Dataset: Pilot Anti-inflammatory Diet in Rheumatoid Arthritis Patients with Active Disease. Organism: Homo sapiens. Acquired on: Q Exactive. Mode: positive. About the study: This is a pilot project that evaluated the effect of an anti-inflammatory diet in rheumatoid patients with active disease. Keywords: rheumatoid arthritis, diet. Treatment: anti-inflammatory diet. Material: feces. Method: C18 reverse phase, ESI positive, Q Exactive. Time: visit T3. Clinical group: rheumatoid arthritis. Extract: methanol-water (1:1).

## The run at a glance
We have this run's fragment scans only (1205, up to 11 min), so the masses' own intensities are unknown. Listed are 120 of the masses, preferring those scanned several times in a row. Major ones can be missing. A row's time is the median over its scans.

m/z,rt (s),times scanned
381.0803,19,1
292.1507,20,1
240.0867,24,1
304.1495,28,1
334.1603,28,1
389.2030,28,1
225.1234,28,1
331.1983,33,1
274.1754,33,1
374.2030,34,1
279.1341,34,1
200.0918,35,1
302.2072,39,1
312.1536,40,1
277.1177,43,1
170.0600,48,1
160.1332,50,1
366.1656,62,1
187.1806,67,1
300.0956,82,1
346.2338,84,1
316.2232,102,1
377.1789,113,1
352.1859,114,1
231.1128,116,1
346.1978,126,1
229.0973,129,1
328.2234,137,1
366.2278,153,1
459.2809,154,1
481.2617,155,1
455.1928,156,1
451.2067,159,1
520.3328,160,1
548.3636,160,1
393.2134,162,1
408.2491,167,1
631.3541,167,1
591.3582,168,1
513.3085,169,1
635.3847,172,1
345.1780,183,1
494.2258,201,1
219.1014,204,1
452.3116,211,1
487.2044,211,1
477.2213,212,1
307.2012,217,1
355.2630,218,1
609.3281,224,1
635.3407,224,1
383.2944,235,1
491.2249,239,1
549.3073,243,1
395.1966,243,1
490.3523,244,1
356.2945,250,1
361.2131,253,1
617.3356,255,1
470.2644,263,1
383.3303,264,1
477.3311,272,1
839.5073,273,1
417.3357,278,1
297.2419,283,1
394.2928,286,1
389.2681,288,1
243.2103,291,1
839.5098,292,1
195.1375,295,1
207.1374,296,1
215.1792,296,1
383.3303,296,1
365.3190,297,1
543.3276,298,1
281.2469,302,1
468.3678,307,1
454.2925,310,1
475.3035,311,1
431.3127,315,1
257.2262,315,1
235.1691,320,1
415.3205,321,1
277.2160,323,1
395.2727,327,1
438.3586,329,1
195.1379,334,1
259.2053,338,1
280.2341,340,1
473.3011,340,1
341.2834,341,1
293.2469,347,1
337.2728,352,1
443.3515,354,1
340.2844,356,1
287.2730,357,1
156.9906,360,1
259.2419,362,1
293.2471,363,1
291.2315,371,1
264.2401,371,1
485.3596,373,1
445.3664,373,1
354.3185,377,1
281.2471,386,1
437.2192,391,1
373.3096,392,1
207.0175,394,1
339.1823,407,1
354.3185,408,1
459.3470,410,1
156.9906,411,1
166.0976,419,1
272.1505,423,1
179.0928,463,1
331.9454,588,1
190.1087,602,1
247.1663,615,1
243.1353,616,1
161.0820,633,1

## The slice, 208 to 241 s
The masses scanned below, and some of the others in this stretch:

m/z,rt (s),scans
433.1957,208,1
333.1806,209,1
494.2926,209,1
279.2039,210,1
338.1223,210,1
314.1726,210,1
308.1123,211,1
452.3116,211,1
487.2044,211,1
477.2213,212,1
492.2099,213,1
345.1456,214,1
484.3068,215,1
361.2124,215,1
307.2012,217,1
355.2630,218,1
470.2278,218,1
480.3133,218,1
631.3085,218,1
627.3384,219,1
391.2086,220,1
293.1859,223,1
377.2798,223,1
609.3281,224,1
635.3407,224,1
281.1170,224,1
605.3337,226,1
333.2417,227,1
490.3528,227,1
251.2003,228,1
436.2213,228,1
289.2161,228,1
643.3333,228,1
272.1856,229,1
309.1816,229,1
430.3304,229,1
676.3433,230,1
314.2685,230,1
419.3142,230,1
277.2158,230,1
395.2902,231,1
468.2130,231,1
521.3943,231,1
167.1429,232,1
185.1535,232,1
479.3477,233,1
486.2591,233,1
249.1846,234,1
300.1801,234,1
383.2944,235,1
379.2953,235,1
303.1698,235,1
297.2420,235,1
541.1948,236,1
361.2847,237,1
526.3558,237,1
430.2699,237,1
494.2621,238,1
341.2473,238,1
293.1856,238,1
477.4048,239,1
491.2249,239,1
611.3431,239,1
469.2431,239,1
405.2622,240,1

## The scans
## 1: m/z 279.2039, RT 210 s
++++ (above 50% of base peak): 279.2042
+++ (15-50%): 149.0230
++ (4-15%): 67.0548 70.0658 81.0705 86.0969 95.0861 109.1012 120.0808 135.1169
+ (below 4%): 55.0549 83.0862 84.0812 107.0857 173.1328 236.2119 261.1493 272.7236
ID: Fragments with one fitting formula: 109.1012 C8H13+, 95.0861 C7H11+, 86.0969 C5H12N+, 84.0812 C5H10N+, 83.0862 C6H11+, 81.0705 C6H9+, 70.0658 C4H8N+, 67.0548 C5H7+, 55.0549 C4H7+.

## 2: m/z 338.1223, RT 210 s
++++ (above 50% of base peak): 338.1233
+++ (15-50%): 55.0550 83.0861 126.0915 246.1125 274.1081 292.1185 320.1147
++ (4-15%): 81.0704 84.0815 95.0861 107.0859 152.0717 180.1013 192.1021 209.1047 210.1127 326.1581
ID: Likely formula C16H19NO7 ([M+H]+, ion C16H20NO7+).
Peaks: 55.0550: C4H7+; 81.0704: C6H9+; 83.0861: C6H11+; 84.0815: C5H10N+; 95.0861: C7H11+; 107.0859: C8H11+; 126.0915: C7H12NO+; 152.0717: C8H10NO2+ (loss of C8H10O5); 180.1013: C10H14NO2+ (loss of C6H6O5); 192.1021: C11H14NO2+ (loss of C5H6O5); 209.1047: C11H15NO3+•; 210.1127: C11H16NO3+ (loss of C5H4O4); 246.1125: C14H16NO3+ (loss of C2H4O4); 274.1081: C15H16NO4+ (loss of CH2O2 + H2O); 292.1185: C15H18NO5+ (loss of CH2O2); 320.1147: C16H18NO6+ (loss of H2O); 338.1233: C16H20NO7+ precursor

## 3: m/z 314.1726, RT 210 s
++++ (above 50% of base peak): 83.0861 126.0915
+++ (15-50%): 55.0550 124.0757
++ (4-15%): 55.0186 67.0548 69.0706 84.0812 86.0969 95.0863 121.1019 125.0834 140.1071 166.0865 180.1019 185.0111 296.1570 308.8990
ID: Fragments with one fitting formula: 140.1071 C8H14NO+, 126.0915 C7H12NO+, 124.0757 C7H10NO+, 121.1019 C9H13+, 95.0863 C7H11+, 86.0969 C5H12N+, 84.0812 C5H10N+, 83.0861 C6H11+, 69.0706 C5H9+, 67.0548 C5H7+, 55.0186 C3H3O+.

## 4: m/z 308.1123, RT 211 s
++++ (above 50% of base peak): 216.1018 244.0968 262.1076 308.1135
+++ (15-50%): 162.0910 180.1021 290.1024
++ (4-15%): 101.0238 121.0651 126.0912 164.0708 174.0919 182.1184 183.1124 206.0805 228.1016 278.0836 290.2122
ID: The ion is C15H18NO6+.
Peaks: 101.0238: C4H5O3+; 121.0651: C8H9O+ (loss of C7H9NO5); 126.0912: C7H12NO+ (loss of C8H6O5); 162.0910: C10H12NO+ (loss of C5H6O5); 164.0708: C9H10NO2+ (loss of C6H8O4); 174.0919: C11H12NO+ (loss of C4H6O5); 180.1021: C10H14NO2+ (loss of C5H4O4); 206.0805: C11H12NO3+ (loss of C4H6O3); 216.1018: C13H14NO2+ (loss of C2H4O4); 228.1016: C14H14NO2+ (loss of CH4O4); 244.0968: C14H14NO3+ (loss of CH2O2 + H2O); 262.1076: C14H16NO4+ (loss of CH2O2); 290.1024: C15H16NO5+ (loss of H2O); 308.1135: C15H18NO6+ precursor

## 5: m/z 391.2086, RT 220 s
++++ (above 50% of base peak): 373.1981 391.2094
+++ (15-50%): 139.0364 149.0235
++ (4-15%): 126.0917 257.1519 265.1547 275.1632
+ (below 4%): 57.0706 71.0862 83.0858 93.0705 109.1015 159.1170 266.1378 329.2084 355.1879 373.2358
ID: Likely formula C20H32O6 ([M+Na]+, ion C20H32NaO6+).
Peaks: 57.0706: C4H9+; 71.0862: C5H11+; 83.0858: C6H11+; 93.0705: C7H9+; 139.0364: C5H8NaO3+; 149.0235: C8H5O3+; 159.1170: C12H15+; 257.1519: C15H22NaO2+ (loss of C5H10O4); 275.1632: C15H24NaO3+ (loss of C5H8O3); 329.2084: C19H30NaO3+ (loss of CH2O3); 373.1981: C20H30NaO5+ (loss of H2O); 391.2094: C20H32NaO6+ precursor

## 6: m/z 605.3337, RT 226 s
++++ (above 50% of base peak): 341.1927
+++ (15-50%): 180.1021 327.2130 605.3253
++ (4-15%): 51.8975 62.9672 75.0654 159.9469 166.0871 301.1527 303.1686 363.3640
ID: Tentative composition C34H45N4O6+. Another ion of the same compound would help confirm this.

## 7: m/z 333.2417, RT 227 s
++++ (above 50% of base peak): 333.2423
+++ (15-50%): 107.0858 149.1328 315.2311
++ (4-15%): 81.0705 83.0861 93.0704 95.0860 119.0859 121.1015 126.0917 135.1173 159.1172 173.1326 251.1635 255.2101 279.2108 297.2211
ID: The ion is C21H33O3+.
Peaks: 81.0705: C6H9+; 83.0861: C6H11+; 93.0704: C7H9+; 95.0860: C7H11+; 107.0858: C8H11+; 119.0859: C9H11+; 121.1015: C9H13+; 135.1173: C10H15+ (loss of C11H18O3); 149.1328: C11H17+ (loss of C10H16O3); 159.1172: C12H15+ (loss of C9H18O3); 173.1326: C13H17+ (loss of C8H16O3); 251.1635: C15H23O3+ (loss of C6H10); 255.2101: C19H27+ (loss of C2H6O3); 279.2108: C21H27+ (loss of 3 H2O); 297.2211: C21H29O+ (loss of 2 H2O); 315.2311: C21H31O2+ (loss of H2O); 333.2423: C21H33O3+ precursor

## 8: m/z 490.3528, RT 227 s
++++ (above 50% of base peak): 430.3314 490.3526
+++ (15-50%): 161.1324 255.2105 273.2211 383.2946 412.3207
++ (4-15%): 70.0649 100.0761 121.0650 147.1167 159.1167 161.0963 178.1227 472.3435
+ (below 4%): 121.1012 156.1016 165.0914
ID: The ion is C29H48NO5+.
Peaks: 70.0649: C4H8N+; 100.0761: C5H10NO+; 121.0650: C8H9O+; 147.1167: C11H15+; 159.1167: C12H15+; 161.0963: C11H13O+; 161.1324: C12H17+; 178.1227: C11H16NO+; 255.2105: C19H27+; 273.2211: C19H29O+; 383.2946: C26H39O2+ (loss of C3H9NO3); 412.3207: C27H42NO2+ (loss of C2H6O3); 430.3314: C27H44NO3+ (loss of C2H4O2); 472.3435: C29H46NO4+ (loss of H2O); 490.3526: C29H48NO5+ precursor

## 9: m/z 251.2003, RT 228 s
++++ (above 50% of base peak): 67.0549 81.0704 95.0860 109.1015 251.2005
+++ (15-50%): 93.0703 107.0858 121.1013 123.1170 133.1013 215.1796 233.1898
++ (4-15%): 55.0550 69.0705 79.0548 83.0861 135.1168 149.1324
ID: The ion is C16H27O2+.
Peaks: 55.0550: C4H7+ (loss of C12H20O2); 67.0549: C5H7+ (loss of C11H20O2); 69.0705: C5H9+ (loss of C11H18O2); 79.0548: C6H7+ (loss of C10H20O2); 81.0704: C6H9+ (loss of C10H18O2); 83.0861: C6H11+ (loss of C10H16O2); 93.0703: C7H9+ (loss of C9H18O2); 95.0860: C7H11+ (loss of C9H16O2); 107.0858: C8H11+ (loss of C8H16O2); 109.1015: C8H13+ (loss of C8H14O2); 121.1013: C9H13+ (loss of C7H14O2); 123.1170: C9H15+ (loss of C7H12O2); 133.1013: C10H13+ (loss of C6H14O2); 135.1168: C10H15+ (loss of C6H12O2); 149.1324: C11H17+ (loss of C5H10O2); 215.1796: C16H23+ (loss of 2 H2O); 233.1898: C16H25O+ (loss of H2O); 251.2005: C16H27O2+ precursor

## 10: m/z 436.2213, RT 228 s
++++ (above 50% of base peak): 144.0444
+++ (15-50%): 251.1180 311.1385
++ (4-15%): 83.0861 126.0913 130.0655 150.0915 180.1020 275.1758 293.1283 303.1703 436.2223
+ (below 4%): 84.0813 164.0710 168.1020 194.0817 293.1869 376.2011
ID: The ion is C25H30N3O4+.
Peaks: 83.0861: C6H11+; 126.0913: C7H12NO+; 130.0655: C9H8N+; 144.0444: C9H6NO+; 150.0915: C9H12NO+; 180.1020: C10H14NO2+; 251.1180: C16H15N2O+ (loss of C9H15NO3); 275.1758: C16H23N2O2+ (loss of C9H7NO2); 293.1283: C18H17N2O2+ (loss of C7H13NO2); 303.1703: C17H23N2O3+ (loss of C8H7NO); 311.1385: C18H19N2O3+ (loss of C7H11NO); 436.2223: C25H30N3O4+ precursor

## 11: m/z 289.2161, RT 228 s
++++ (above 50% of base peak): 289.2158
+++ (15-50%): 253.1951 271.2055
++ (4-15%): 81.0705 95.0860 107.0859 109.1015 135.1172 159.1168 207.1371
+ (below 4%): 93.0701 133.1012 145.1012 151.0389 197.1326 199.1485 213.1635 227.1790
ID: Likely formula C19H28O2 ([M+H]+, ion C19H29O2+).
Peaks: 81.0705: C6H9+; 93.0701: C7H9+ (loss of C12H20O2); 95.0860: C7H11+ (loss of C12H18O2); 107.0859: C8H11+ (loss of C11H18O2); 109.1015: C8H13+ (loss of C11H16O2); 133.1012: C10H13+ (loss of C9H16O2); 135.1172: C10H15+ (loss of C9H14O2); 145.1012: C11H13+ (loss of C8H16O2); 159.1168: C12H15+ (loss of C7H14O2); 199.1485: C15H19+ (loss of C4H10O2); 213.1635: C16H21+ (loss of C3H8O2); 227.1790: C17H23+ (loss of C2H6O2); 253.1951: C19H25+ (loss of 2 H2O); 271.2055: C19H27O+ (loss of H2O); 289.2158: C19H29O2+ precursor

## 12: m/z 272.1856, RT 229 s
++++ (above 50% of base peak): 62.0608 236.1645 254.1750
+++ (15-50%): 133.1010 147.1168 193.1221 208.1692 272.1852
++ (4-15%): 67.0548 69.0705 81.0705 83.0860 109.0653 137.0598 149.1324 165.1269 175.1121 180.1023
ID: A weak lead: NAE 12:2;O2, C14H25NO4, [M+H]+.
Peaks: 62.0608: C2H8NO+; 67.0548: C5H7+; 69.0705: C5H9+; 81.0705: C6H9+ (loss of C8H17NO4); 83.0860: C6H11+ (loss of C8H15NO4); 109.0653: C7H9O+ (loss of C7H17NO3); 133.1010: C10H13+; 137.0598: C8H9O2+; 147.1168: C11H15+; 149.1324: C11H17+ (loss of C3H9NO4); 165.1269: C11H17O+ (loss of C3H9NO3); 175.1121: C12H15O+; 193.1221: C12H17O2+; 208.1692: C13H22NO+ (loss of CH2O2 + H2O); 236.1645: C14H22NO2+ (loss of 2 H2O); 254.1750: C14H24NO3+ (loss of H2O); 272.1852: C14H26NO4+ precursor

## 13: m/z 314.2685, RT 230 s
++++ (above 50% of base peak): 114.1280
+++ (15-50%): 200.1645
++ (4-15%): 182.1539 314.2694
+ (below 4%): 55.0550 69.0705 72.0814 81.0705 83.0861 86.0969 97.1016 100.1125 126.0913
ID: The ion is C18H36NO3+.
Peaks: 114.1280: C7H16N+; 182.1539: C11H20NO+ (loss of C7H16O2); 200.1645: C11H22NO2+ (loss of C7H14O); 314.2694: C18H36NO3+ precursor

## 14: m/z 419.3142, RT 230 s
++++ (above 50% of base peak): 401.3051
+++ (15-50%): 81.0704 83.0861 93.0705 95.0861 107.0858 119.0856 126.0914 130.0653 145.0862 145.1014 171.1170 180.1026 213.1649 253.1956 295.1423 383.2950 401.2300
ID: Level 4: C26H43O4+.
Peaks: 81.0704: C6H9+; 83.0861: C6H11+; 93.0705: C7H9+; 95.0861: C7H11+; 107.0858: C8H11+; 119.0856: C9H11+; 145.0862: C7H13O3+; 145.1014: C11H13+; 171.1170: C13H15+; 213.1649: C16H21+; 383.2950: C26H39O2+ (loss of 2 H2O); 401.3051: C26H41O3+ (loss of H2O)

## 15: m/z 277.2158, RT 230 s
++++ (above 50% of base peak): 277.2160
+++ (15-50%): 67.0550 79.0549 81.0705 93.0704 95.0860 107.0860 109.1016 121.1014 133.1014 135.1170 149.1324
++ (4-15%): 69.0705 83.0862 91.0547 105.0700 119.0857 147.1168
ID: The ion is C18H29O2+.
Peaks: 67.0550: C5H7+; 69.0705: C5H9+; 79.0549: C6H7+ (loss of C12H22O2); 81.0705: C6H9+ (loss of C12H20O2); 83.0862: C6H11+ (loss of C12H18O2); 91.0547: C7H7+ (loss of C11H22O2); 93.0704: C7H9+ (loss of C11H20O2); 95.0860: C7H11+ (loss of C11H18O2); 105.0700: C8H9+ (loss of C10H20O2); 107.0860: C8H11+ (loss of C10H18O2); 109.1016: C8H13+ (loss of C10H16O2); 119.0857: C9H11+ (loss of C9H18O2); 121.1014: C9H13+ (loss of C9H16O2); 133.1014: C10H13+ (loss of C8H16O2); 135.1170: C10H15+ (loss of C8H14O2); 147.1168: C11H15+ (loss of C7H14O2); 149.1324: C11H17+ (loss of C7H12O2); 277.2160: C18H29O2+ precursor

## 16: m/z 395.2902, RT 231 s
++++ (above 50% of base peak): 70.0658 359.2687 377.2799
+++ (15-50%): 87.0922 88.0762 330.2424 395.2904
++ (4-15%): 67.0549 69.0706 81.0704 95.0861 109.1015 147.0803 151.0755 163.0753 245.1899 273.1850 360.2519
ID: Likely formula C22H38N2O4 ([M+H]+, ion C22H39N2O4+).
Peaks: 67.0549: C5H7+; 69.0706: C5H9+; 70.0658: C4H8N+; 81.0704: C6H9+; 87.0922: C4H11N2+; 88.0762: C4H10NO+; 95.0861: C7H11+; 109.1015: C8H13+; 147.0803: C10H11O+; 151.0755: C9H11O2+; 163.0753: C10H11O2+; 245.1899: C17H25O+ (loss of C5H14N2O3); 330.2424: C21H32NO2+; 359.2687: C22H35N2O2+ (loss of 2 H2O); 377.2799: C22H37N2O3+ (loss of H2O); 395.2904: C22H39N2O4+ precursor

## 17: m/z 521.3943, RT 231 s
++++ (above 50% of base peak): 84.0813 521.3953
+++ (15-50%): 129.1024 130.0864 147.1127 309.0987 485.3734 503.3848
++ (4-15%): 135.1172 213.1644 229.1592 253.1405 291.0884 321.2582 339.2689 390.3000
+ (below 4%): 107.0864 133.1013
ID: Likely formula C30H52N2O5 ([M+H]+, ion C30H53N2O5+).
Peaks: 84.0813: C5H10N+; 107.0864: C8H11+; 129.1024: C6H13N2O+; 130.0864: C6H12NO2+; 133.1013: C10H13+; 135.1172: C10H15+; 147.1127: C6H15N2O2+; 213.1644: C16H21+; 229.1592: C16H21O+; 390.3000: C24H40NO3+ (loss of C6H13NO2); 485.3734: C30H49N2O3+ (loss of 2 H2O); 503.3848: C30H51N2O4+ (loss of H2O); 521.3953: C30H53N2O5+ precursor

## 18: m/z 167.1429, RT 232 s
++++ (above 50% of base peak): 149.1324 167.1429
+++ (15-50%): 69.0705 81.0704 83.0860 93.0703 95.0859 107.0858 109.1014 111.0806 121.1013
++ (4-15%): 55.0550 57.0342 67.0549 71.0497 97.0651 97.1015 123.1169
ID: The ion is C11H19O+.
Peaks: 55.0550: C4H7+ (loss of C7H12O); 57.0342: C3H5O+ (loss of C8H14); 67.0549: C5H7+ (loss of C6H12O); 69.0705: C5H9+ (loss of C6H10O); 71.0497: C4H7O+ (loss of C7H12); 81.0704: C6H9+ (loss of C5H10O); 83.0860: C6H11+ (loss of C5H8O); 93.0703: C7H9+ (loss of C4H10O); 95.0859: C7H11+ (loss of C4H8O); 97.0651: C6H9O+ (loss of C5H10); 97.1015: C7H13+ (loss of C4H6O); 107.0858: C8H11+ (loss of C3H8O); 109.1014: C8H13+ (loss of C3H6O); 111.0806: C7H11O+ (loss of C4H8); 121.1013: C9H13+ (loss of C2H6O); 123.1169: C9H15+ (loss of C2H4O); 149.1324: C11H17+ (loss of H2O); 167.1429: C11H19O+ precursor

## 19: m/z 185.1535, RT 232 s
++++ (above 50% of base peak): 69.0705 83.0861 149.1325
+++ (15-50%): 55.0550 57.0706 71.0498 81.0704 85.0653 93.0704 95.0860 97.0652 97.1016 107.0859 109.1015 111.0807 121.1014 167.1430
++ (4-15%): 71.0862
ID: Likely delta-Undecalactone, CCCCCCC1CCCC(=O)O1 or a close isomer (C11H20O2, [M+H]+).
Peaks: 55.0550: C4H7+ (loss of C7H14O2); 57.0706: C4H9+ (loss of C7H12O2); 69.0705: C5H9+ (loss of C6H12O2); 71.0498: C4H7O+ (loss of C7H14O); 71.0862: C5H11+ (loss of C6H10O2); 81.0704: C6H9+ (loss of C5H12O2); 83.0861: C6H11+ (loss of C5H10O2); 85.0653: C5H9O+ (loss of C6H12O); 93.0704: C7H9+; 95.0860: C7H11+ (loss of C4H10O2); 97.0652: C6H9O+ (loss of C5H12O); 97.1016: C7H13+ (loss of C4H8O2); 107.0859: C8H11+; 109.1015: C8H13+ (loss of C3H8O2); 111.0807: C7H11O+ (loss of C4H10O); 121.1014: C9H13+; 149.1325: C11H17+ (loss of 2 H2O); 167.1430: C11H19O+ (loss of H2O)
Chance of each structure: 0.16 delta-Undecalactone, CCCCCCC1CCCC(=O)O1 as [M+H]+; 0.06 11-hydroxyundecanoic acid, O=C(O)CCCCCCCCCCO as [M+H-H2O]+; 0.04 CCCCCCC1(C)CCC(=O)O1 as [M+H]+; 0.74 something else

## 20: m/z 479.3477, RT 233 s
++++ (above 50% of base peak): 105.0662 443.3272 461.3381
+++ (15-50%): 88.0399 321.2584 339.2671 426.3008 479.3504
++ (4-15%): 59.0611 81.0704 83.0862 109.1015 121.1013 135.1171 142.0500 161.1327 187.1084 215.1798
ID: Level 3: related to the [M+H]+ ion of Asn-UDCA, CC(CCC(=O)NC(CC(N)=O)C(=O)O)C1CCC2C3C(O)CC4CC(O)CCC4(C)C3CCC12C, with -CO (-27.9949 Da). So [M+H]+ of C27H46N2O5. The formula is firmer than the structure.
Peaks: 59.0611: C2H7N2+; 81.0704: C6H9+; 88.0399: C3H6NO2+; 105.0662: C3H9N2O2+; 109.1015: C8H13+; 121.1013: C9H13+; 135.1171: C10H15+; 161.1327: C12H17+; 187.1084: C8H15N2O3+; 215.1798: C16H23+; 321.2584: C24H33+; 339.2671: C24H35O+; 426.3008: C27H40NO3+ (loss of 2 H2O + NH3); 443.3272: C27H43N2O3+ (loss of 2 H2O); 461.3381: C27H45N2O4+ (loss of H2O); 479.3504: C27H47N2O5+ precursor

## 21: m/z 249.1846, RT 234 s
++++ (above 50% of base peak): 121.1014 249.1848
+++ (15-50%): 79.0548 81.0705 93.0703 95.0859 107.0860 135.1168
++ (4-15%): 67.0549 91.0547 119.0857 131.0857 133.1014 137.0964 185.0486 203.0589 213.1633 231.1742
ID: The ion is C16H25O2+.
Peaks: 67.0549: C5H7+ (loss of C11H18O2); 79.0548: C6H7+ (loss of C10H18O2); 81.0705: C6H9+ (loss of C10H16O2); 91.0547: C7H7+ (loss of C9H18O2); 93.0703: C7H9+ (loss of C9H16O2); 95.0859: C7H11+ (loss of C9H14O2); 107.0860: C8H11+ (loss of C8H14O2); 119.0857: C9H11+ (loss of C7H14O2); 121.1014: C9H13+ (loss of C7H12O2); 131.0857: C10H11+ (loss of C6H14O2); 133.1014: C10H13+ (loss of C6H12O2); 135.1168: C10H15+ (loss of C6H10O2); 137.0964: C9H13O+ (loss of C7H12O); 213.1633: C16H21+ (loss of 2 H2O); 231.1742: C16H23O+ (loss of H2O); 249.1848: C16H25O2+ precursor

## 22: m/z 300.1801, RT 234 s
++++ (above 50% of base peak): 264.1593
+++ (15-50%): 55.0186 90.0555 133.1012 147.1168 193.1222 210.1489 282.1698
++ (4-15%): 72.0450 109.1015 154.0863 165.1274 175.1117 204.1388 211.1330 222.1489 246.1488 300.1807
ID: The ion is C15H26NO5+.
Peaks: 55.0186: C3H3O+; 72.0450: C3H6NO+; 90.0555: C3H8NO2+; 109.1015: C8H13+ (loss of C7H13NO5); 133.1012: C10H13+ (loss of C5H13NO5); 147.1168: C11H15+ (loss of C4H11NO5); 154.0863: C8H12NO2+ (loss of C7H14O3); 165.1274: C11H17O+ (loss of C4H9NO4); 175.1117: C12H15O+; 193.1222: C12H17O2+ (loss of C3H9NO3); 204.1388: C13H18NO+; 210.1489: C12H20NO2+ (loss of C3H6O3); 211.1330: C12H19O3+ (loss of C3H7NO2); 222.1489: C13H20NO2+ (loss of C2H6O3); 246.1488: C15H20NO2+ (loss of 3 H2O); 264.1593: C15H22NO3+ (loss of 2 H2O); 282.1698: C15H24NO4+ (loss of H2O); 300.1807: C15H26NO5+ precursor

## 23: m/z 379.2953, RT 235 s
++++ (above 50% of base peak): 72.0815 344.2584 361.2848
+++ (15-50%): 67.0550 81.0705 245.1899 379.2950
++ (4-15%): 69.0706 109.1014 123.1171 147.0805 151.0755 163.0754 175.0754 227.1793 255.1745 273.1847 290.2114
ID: Likely formula C22H38N2O3 ([M+H]+, ion C22H39N2O3+).
Peaks: 67.0550: C5H7+; 69.0706: C5H9+; 72.0815: C4H10N+; 81.0705: C6H9+; 109.1014: C8H13+; 123.1171: C9H15+; 147.0805: C10H11O+; 151.0755: C9H11O2+; 163.0754: C10H11O2+; 175.0754: C11H11O2+; 245.1899: C17H25O+ (loss of C5H14N2O2); 290.2114: C18H28NO2+ (loss of C4H11NO); 344.2584: C22H34NO2+ (loss of H2O + NH3); 361.2848: C22H37N2O2+ (loss of H2O); 379.2950: C22H39N2O3+ precursor

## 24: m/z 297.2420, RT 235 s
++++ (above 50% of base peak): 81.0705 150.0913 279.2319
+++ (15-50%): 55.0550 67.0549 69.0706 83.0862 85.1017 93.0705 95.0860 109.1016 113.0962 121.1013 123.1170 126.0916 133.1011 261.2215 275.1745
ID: The ion is C18H33O3+.
Peaks: 55.0550: C4H7+; 67.0549: C5H7+; 69.0706: C5H9+; 81.0705: C6H9+; 83.0862: C6H11+; 85.1017: C6H13+; 93.0705: C7H9+; 95.0860: C7H11+; 109.1016: C8H13+ (loss of C10H20O3); 113.0962: C7H13O+ (loss of C11H20O2); 121.1013: C9H13+ (loss of C9H20O3); 123.1170: C9H15+ (loss of C9H18O3); 133.1011: C10H13+; 261.2215: C18H29O+ (loss of 2 H2O); 279.2319: C18H31O2+ (loss of H2O)

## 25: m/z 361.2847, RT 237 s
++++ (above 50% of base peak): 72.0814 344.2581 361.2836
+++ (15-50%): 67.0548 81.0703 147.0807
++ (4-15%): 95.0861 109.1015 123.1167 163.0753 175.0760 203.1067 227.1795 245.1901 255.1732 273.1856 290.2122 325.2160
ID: Comes out with scan 23, and together they fit one molecule, C22H38N2O3, as [M+H]+ there and [M+H-H2O]+ here. That would make the ion C22H37N2O2+.
Peaks: 67.0548: C5H7+; 72.0814: C4H10N+; 81.0703: C6H9+; 95.0861: C7H11+; 109.1015: C8H13+; 123.1167: C9H15+; 147.0807: C10H11O+; 163.0753: C10H11O2+ (loss of C12H26N2); 175.0760: C11H11O2+ (loss of C11H26N2); 203.1067: C13H15O2+ (loss of C9H22N2); 227.1795: C17H23+ (loss of C5H14N2O2); 245.1901: C17H25O+ (loss of C5H12N2O); 273.1856: C18H25O2+ (loss of C4H12N2); 290.2122: C18H28NO2+ (loss of C4H9N); 344.2581: C22H34NO2+ (loss of NH3); 361.2836: C22H37N2O2+ precursor

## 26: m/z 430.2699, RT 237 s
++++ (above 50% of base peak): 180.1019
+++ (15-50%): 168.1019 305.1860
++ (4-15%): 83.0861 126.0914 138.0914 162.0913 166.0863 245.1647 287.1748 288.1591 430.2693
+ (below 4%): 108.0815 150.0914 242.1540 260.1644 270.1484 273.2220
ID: The ion is C24H36N3O4+.
Peaks: 83.0861: C6H11+; 126.0914: C7H12NO+; 138.0914: C8H12NO+; 162.0913: C10H12NO+; 166.0863: C9H12NO2+; 168.1019: C9H14NO2+; 180.1019: C10H14NO2+; 245.1647: C15H21N2O+ (loss of C9H15NO3); 287.1748: C17H23N2O2+ (loss of C7H13NO2); 288.1591: C17H22NO3+ (loss of C7H14N2O); 305.1860: C17H25N2O3+ (loss of C7H11NO); 430.2693: C24H36N3O4+ precursor

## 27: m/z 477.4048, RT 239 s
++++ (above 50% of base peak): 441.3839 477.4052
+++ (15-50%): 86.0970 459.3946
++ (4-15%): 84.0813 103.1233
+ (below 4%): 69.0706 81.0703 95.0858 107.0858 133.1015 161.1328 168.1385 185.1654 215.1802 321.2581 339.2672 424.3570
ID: Likely formula C29H52N2O3 ([M+H]+, ion C29H53N2O3+).
Peaks: 81.0703: C6H9+; 84.0813: C5H10N+; 86.0970: C5H12N+; 103.1233: C5H15N2+; 168.1385: C10H18NO+; 424.3570: C29H46NO+ (loss of 2 H2O + NH3); 441.3839: C29H49N2O+ (loss of 2 H2O); 459.3946: C29H51N2O2+ (loss of H2O); 477.4052: C29H53N2O3+ precursor
Chance of each structure for C29H52N2O3 [M+H]+: 0.19 CC(CCC(=O)NCCCCCN)C1CCC2C3CC(O)C4CC(O)CCC4(C)C3CCC12C (in silico); 0.81 something else

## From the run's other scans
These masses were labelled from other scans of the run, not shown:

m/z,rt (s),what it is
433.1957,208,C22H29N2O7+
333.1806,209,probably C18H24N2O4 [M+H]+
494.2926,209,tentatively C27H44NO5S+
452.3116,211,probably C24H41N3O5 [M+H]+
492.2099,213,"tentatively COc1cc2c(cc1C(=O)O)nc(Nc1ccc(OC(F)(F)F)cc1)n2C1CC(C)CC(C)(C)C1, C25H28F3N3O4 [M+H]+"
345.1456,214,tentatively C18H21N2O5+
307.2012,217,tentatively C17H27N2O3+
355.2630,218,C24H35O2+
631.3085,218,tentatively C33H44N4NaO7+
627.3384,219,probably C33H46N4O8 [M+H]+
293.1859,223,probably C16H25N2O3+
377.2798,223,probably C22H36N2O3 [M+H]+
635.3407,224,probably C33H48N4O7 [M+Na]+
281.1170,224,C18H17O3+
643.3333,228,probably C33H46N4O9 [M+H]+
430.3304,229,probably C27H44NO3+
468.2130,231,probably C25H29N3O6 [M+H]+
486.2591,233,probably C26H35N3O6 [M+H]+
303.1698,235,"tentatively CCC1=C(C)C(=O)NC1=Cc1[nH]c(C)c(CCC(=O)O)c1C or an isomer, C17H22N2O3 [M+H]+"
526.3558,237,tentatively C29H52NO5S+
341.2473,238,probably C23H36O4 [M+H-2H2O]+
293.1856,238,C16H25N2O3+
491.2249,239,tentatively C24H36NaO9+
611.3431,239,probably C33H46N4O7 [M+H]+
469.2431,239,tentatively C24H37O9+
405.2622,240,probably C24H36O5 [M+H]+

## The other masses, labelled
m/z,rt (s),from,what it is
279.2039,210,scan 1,unknown
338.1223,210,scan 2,probably C16H19NO7 [M+H]+
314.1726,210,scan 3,unknown
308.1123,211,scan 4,C15H18NO6+
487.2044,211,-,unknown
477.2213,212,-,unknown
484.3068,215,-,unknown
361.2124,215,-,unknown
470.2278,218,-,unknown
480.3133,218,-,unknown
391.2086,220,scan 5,probably C20H32O6 [M+Na]+
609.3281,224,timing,probably [M+H-H2O]+ of the molecule that gives 627.3384 (C33H46N4O8)
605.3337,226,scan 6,tentatively C34H45N4O6+
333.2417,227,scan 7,C21H33O3+
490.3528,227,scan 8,C29H48NO5+
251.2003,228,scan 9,C16H27O2+
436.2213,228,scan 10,C25H30N3O4+
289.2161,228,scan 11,probably C19H28O2 [M+H]+
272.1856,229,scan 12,"tentatively NAE 12:2;O2, C14H25NO4 [M+H]+"
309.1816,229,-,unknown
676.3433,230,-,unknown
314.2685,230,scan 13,C18H36NO3+
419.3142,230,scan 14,C26H43O4+
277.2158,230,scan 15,C18H29O2+
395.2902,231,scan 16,probably C22H38N2O4 [M+H]+
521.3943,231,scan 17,probably C30H52N2O5 [M+H]+
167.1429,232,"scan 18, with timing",probably [M+H-H2O]+ of the molecule that gives 185.1535 (likely delta-Undecalactone or an isomer)
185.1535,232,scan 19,"likely delta-Undecalactone or an isomer, C11H20O2 [M+H]+"
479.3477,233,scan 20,probably C27H46N2O5 [M+H]+
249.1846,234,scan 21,C16H25O2+
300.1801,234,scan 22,C15H26NO5+
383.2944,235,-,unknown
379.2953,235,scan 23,probably C22H38N2O3 [M+H]+
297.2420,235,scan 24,C18H33O3+
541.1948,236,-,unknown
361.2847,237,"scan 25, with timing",probably [M+H-H2O]+ of the molecule that gives 379.2953 (C22H38N2O3)
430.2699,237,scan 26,C24H36N3O4+
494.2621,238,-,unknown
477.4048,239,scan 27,probably C29H52N2O3 [M+H]+

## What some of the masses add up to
- At 219 s, 2 masses probably come from one molecule, C33H46N4O8: 627.3384 [M+H]+ and 609.3281 [M+H-H2O]+.
- At 232 s, 2 masses probably come from one molecule, likely delta-Undecalactone or an isomer (C11H20O2): 185.1535 [M+H]+ and 167.1429 [M+H-H2O]+.
- At 235 s, 2 masses probably come from one molecule, C22H38N2O3: 379.2953 [M+H]+ and 361.2847 [M+H-H2O]+.